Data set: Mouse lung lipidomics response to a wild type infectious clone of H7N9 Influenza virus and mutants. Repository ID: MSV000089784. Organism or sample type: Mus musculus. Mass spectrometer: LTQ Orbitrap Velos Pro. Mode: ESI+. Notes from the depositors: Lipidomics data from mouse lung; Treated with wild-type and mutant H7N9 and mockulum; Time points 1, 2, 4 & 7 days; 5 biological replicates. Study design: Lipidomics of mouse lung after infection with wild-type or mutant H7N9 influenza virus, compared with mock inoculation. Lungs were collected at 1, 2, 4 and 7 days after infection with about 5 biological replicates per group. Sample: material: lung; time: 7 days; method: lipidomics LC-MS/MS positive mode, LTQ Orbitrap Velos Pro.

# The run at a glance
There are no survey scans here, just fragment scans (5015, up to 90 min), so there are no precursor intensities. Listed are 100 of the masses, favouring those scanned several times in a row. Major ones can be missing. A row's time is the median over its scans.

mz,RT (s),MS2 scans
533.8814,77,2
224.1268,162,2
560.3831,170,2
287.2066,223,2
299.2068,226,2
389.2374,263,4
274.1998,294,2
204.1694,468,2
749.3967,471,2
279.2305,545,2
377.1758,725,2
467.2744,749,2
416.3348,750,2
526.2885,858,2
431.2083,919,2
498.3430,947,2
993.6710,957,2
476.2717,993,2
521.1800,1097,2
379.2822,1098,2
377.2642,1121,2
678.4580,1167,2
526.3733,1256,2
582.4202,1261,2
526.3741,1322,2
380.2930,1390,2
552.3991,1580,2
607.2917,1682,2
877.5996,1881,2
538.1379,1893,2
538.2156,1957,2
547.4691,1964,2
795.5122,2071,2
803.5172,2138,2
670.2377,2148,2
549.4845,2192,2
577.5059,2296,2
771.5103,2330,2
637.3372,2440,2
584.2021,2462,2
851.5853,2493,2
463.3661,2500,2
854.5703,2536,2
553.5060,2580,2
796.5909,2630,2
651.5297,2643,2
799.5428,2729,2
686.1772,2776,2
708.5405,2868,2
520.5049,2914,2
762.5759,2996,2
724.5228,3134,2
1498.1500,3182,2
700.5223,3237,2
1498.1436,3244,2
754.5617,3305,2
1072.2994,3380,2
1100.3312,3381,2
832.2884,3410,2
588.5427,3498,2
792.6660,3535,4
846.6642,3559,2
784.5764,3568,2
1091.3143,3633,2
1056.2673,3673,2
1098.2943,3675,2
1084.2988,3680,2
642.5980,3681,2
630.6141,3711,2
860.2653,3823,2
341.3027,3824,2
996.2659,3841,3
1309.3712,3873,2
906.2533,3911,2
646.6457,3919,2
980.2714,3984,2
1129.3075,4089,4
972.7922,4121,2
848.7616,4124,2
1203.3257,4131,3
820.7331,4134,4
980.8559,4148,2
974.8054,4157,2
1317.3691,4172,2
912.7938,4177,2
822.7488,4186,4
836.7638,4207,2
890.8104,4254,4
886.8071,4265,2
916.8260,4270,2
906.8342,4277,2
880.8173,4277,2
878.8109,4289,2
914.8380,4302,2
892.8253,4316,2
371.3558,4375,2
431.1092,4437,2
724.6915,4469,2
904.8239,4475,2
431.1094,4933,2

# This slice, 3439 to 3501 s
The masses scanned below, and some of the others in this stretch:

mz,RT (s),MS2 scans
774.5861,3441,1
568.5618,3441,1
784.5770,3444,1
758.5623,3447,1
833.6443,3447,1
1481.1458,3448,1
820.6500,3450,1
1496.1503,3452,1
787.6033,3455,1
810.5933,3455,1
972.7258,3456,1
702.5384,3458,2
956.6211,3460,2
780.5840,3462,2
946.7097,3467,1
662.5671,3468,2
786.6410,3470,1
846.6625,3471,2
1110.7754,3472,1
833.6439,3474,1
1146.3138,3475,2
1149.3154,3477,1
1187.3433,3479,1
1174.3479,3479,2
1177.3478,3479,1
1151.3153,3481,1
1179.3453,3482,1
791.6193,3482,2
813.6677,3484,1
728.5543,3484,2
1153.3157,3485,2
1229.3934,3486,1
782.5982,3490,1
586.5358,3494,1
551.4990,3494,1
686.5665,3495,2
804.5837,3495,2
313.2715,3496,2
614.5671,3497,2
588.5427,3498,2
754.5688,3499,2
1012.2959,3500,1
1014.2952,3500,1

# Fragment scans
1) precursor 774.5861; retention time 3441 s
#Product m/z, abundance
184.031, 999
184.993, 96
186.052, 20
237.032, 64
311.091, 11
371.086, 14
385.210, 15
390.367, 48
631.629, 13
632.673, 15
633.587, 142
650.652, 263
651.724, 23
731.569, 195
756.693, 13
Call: Ion formula probably C43H83NO8P+.

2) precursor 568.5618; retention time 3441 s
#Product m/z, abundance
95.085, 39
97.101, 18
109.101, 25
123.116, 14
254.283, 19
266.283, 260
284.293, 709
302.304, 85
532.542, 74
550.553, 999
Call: C36H74NO3+; most likely C36H73NO3 as [M+H]+. No structure assigned. Confidence 1.00. Class: Sphingolipids.
Peak assignments:
550.553: C36H72NO2+ (loss of H2O)
532.542: C36H70NO+ (loss of 2 H2O)
302.304: C18H40NO2+
284.293: C18H38NO+
266.283: C18H36N+

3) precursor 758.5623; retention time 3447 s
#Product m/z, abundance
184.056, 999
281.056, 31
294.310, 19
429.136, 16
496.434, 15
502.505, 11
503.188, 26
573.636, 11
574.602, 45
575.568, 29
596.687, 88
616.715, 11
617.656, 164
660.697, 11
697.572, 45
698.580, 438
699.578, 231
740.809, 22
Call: Ion formula probably C40H82NNaO8P+. This ion alone may not settle the call.

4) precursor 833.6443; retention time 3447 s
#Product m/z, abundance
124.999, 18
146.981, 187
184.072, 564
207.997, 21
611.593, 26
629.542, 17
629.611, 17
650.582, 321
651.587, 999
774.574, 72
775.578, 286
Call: Ion formula C47H91N2NaO6P+; adduct and structure open. Confidence 0.98.
Peak assignments:
775.578: C44H83NNaO6P+•
774.574: C44H82NNaO6P+ (loss of C3H9N)
146.981: C2H5NaO4P+

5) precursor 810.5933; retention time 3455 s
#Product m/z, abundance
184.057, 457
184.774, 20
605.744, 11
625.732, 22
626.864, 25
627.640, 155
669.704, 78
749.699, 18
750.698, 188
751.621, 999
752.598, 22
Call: Ion formula probably C46H85NO8P+. This scan alone may not settle the call. Some main peaks are unassigned, so the spectrum may be mixed.

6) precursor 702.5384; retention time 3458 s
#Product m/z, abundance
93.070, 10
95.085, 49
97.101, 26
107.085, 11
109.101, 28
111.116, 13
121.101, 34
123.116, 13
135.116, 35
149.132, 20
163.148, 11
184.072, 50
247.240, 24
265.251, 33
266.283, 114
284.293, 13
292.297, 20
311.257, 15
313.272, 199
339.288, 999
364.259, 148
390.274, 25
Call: C39H77NO7P+; most likely C39H76NO7P as [M+H]+. No structure assigned. Confidence 0.98.
Peak assignments:
364.259: C18H39NO4P+
339.288: C21H39O3+
313.272: C19H37O3+
266.283: C18H36N+
184.072: C5H15NO4P+
95.085: C7H11+

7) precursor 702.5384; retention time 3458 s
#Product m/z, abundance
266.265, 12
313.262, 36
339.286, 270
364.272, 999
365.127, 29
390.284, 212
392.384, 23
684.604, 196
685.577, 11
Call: Ion formula probably C39H77NO7P+. Confidence 0.83.

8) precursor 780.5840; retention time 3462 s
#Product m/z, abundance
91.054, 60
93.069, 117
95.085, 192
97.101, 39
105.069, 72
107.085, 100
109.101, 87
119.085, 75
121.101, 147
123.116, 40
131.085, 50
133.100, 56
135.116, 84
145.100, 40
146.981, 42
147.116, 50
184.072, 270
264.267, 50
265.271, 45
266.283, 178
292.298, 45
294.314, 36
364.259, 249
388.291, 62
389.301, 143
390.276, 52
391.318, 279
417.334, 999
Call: Ion formula C45H83NO7P+; adduct and structure open. Confidence 0.98. Class: Glycerophospholipids.
Peak assignments:
417.334: C27H45O3+
391.318: C25H43O3+
389.301: C25H41O3+
364.259: C18H39NO4P+
292.298: C20H38N+
266.283: C18H36N+
264.267: C18H34N+
184.072: C5H15NO4P+
147.116: C11H15+
135.116: C10H15+
133.100: C10H13+
131.085: C10H11+
123.116: C9H15+
121.101: C9H13+
119.085: C9H11+
109.101: C8H13+
107.085: C8H11+
105.069: C8H9+
95.085: C7H11+
93.069: C7H9+
91.054: C7H7+

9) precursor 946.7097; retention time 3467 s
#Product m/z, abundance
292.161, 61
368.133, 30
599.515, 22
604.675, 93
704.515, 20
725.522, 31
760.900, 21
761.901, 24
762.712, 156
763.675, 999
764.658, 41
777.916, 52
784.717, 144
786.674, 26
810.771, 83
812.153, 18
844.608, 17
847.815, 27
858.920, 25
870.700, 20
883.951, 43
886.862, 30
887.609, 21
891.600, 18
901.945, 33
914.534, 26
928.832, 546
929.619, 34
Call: Tentatively the lipid Hex2Cer 40:1;O2 (C52H99NO13, [M+H]+). This scan alone may not settle the call. Confidence 0.63.
Peak assignments:
764.658: C43H90NO9+
763.675: C48H91O6+
604.675: C42H86N+

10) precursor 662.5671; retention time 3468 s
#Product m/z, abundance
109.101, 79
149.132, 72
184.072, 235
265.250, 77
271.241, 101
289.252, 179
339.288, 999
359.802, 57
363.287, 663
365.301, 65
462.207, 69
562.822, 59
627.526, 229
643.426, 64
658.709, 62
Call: C41H76NO5+; most likely C41H72O5 as [M+NH4]+. No structure assigned. Confidence 0.97. Class: Glycerolipids.
Peak assignments:
363.287: C23H39O3+
339.288: C21H39O3+
289.252: C20H33O+
271.241: C20H31+
265.250: C18H33O+
149.132: C11H17+
109.101: C8H13+

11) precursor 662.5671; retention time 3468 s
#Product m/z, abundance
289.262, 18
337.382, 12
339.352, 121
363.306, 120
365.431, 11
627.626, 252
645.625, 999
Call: Ion formula C41H76NO5+; adduct and structure open. This scan alone may not settle the call. Some main peaks are unassigned, so the spectrum may be mixed.

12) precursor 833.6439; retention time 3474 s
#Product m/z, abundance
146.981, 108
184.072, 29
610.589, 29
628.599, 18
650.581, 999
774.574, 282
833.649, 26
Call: C47H91N2NaO6P+; most likely C47H91N2O6P as [M+Na]+. No structure assigned. Confidence 0.98. Class: Sphingolipids.
Peak assignments:
833.649: C47H91N2NaO6P+ (precursor)
774.574: C44H82NNaO6P+ (loss of C3H9N)
146.981: C2H5NaO4P+

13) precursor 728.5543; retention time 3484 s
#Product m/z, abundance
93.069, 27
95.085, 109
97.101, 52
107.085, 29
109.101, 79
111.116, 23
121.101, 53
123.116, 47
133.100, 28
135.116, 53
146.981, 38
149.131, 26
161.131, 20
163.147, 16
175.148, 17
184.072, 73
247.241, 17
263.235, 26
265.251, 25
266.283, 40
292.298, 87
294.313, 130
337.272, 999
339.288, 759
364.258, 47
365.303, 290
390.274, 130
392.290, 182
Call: C41H79NO7P+; most likely C41H78NO7P as [M+H]+. No structure assigned. Confidence 1.00.
Peak assignments:
392.290: C20H43NO4P+
390.274: C20H41NO4P+
365.303: C23H41O3+
364.258: C18H39NO4P+
339.288: C21H39O3+
337.272: C21H37O3+
294.313: C20H40N+
292.298: C20H38N+
266.283: C18H36N+
184.072: C5H15NO4P+
135.116: C10H15+
123.116: C9H15+
121.101: C9H13+
109.101: C8H13+
97.101: C7H13+
95.085: C7H11+

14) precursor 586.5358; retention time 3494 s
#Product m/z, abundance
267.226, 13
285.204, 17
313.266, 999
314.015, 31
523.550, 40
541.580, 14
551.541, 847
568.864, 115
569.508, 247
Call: Ion formula probably C35H72NO5+. This scan alone may not settle the call. Some main peaks are unassigned, so the spectrum may be mixed.

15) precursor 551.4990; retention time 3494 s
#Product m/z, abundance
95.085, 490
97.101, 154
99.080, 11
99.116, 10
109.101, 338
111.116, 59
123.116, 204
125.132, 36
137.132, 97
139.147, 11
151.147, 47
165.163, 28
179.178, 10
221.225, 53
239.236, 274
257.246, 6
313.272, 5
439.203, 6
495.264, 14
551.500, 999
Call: Ion formula C35H67O4+; adduct and structure open. Confidence 1.00. Class: Glycerolipids.
Peak assignments:
551.500: C35H67O4+ (precursor)
239.236: C16H31O+
221.225: C16H29+
165.163: C12H21+
151.147: C11H19+
137.132: C10H17+
125.132: C9H17+
123.116: C9H15+
111.116: C8H15+
109.101: C8H13+
97.101: C7H13+
95.085: C7H11+

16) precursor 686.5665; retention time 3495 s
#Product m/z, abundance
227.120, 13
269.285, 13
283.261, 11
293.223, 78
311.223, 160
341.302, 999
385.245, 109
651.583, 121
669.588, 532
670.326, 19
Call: Ion formula probably C43H76NO5+.
Peak assignments:
341.302: C21H41O3+
311.223: C21H29NO+•

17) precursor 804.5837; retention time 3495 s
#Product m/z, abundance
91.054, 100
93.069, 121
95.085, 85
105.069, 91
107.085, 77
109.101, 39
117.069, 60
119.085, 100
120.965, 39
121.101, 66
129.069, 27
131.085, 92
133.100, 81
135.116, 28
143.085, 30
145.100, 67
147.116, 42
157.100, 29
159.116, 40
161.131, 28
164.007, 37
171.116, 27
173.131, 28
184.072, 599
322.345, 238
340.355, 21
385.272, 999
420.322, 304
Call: Ion formula C47H83NO7P+; adduct and structure open. Confidence 1.00.
Peak assignments:
420.322: C22H47NO4P+
385.272: C25H37O3+
322.345: C22H44N+
184.072: C5H15NO4P+
159.116: C12H15+
147.116: C11H15+
145.100: C11H13+
133.100: C10H13+
131.085: C10H11+
121.101: C9H13+
119.085: C9H11+
117.069: C9H9+
107.085: C8H11+
105.069: C8H9+
95.085: C7H11+
93.069: C7H9+
91.054: C7H7+

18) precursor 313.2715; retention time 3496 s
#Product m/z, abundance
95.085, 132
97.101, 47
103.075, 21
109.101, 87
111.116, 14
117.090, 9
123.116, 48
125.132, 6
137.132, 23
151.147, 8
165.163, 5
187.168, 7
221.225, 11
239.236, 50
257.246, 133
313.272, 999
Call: Ion formula C19H37O3+; adduct and structure open. Confidence 1.00. Class: Glycerolipids.
Peak assignments:
313.272: C19H37O3+ (precursor)
257.246: C16H33O2+ (loss of C3H4O)
239.236: C16H31O+ (loss of C3H6O2)
221.225: C16H29+ (loss of C3H8O3)
187.168: C11H23O2+
165.163: C12H21+
151.147: C11H19+
137.132: C10H17+
125.132: C9H17+
123.116: C9H15+
117.090: C6H13O2+
111.116: C8H15+
109.101: C8H13+
103.075: C5H11O2+
97.101: C7H13+
95.085: C7H11+

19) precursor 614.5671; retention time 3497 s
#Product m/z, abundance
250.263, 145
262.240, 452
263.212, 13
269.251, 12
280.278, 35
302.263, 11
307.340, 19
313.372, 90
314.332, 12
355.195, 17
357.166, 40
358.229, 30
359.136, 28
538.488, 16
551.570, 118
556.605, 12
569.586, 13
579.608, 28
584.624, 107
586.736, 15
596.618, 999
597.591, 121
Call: Ion formula probably C37H76NO5+. This scan alone may not settle the call. Some main peaks are unassigned, so the spectrum may be mixed.

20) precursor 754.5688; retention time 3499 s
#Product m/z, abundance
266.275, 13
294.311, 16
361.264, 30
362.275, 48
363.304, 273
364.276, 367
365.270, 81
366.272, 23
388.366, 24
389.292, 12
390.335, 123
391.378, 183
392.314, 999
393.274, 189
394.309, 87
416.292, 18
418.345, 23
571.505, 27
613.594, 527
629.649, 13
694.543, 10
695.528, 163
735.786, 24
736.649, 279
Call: Ion formula C43H81NO7P+; adduct and structure open. This scan alone may not settle the call. Confidence 0.98.
Peak assignments:
394.309: C27H40NO+
393.274: C20H42O5P+
392.314: C24H42NO3+
390.335: C25H44NO2+
363.304: C27H39+

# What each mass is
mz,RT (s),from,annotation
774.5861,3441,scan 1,perhaps an isotope peak of C43H83NO8P+
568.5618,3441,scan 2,probably C36H73NO3 [M+H]+
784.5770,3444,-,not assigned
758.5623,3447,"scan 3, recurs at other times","tentatively C40H82NNaO8P+ (perhaps background, or a peak's tail)"
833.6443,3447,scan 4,C47H91N2NaO6P+
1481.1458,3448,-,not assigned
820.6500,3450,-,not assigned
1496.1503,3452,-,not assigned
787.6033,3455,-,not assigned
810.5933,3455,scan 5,tentatively C46H85NO8P+ (the spectrum may be mixed)
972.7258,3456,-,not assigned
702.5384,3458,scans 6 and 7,probably C39H76NO7P [M+H]+
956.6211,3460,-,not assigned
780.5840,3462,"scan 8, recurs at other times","C45H83NO7P+ (perhaps background, or a peak's tail)"
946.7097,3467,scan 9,"tentatively Hex2Cer 40:1;O2, C52H99NO13 [M+H]+"
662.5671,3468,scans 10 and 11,probably C41H72O5 [M+NH4]+
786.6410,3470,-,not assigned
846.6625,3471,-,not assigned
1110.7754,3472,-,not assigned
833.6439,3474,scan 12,probably C47H91N2O6P [M+Na]+
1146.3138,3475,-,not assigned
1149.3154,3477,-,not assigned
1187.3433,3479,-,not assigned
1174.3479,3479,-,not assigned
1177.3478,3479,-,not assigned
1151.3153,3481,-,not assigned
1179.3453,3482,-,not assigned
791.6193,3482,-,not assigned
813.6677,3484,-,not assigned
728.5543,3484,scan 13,probably C41H78NO7P [M+H]+
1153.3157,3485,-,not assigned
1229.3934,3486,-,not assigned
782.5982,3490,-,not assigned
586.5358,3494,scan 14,tentatively C35H72NO5+ (the spectrum may be mixed)
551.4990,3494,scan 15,C35H67O4+
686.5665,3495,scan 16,tentatively C43H76NO5+
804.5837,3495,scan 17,C47H83NO7P+
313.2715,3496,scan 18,C19H37O3+
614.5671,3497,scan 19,tentatively C37H76NO5+ (the spectrum may be mixed)
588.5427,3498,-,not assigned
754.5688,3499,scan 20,probably C43H81NO7P+
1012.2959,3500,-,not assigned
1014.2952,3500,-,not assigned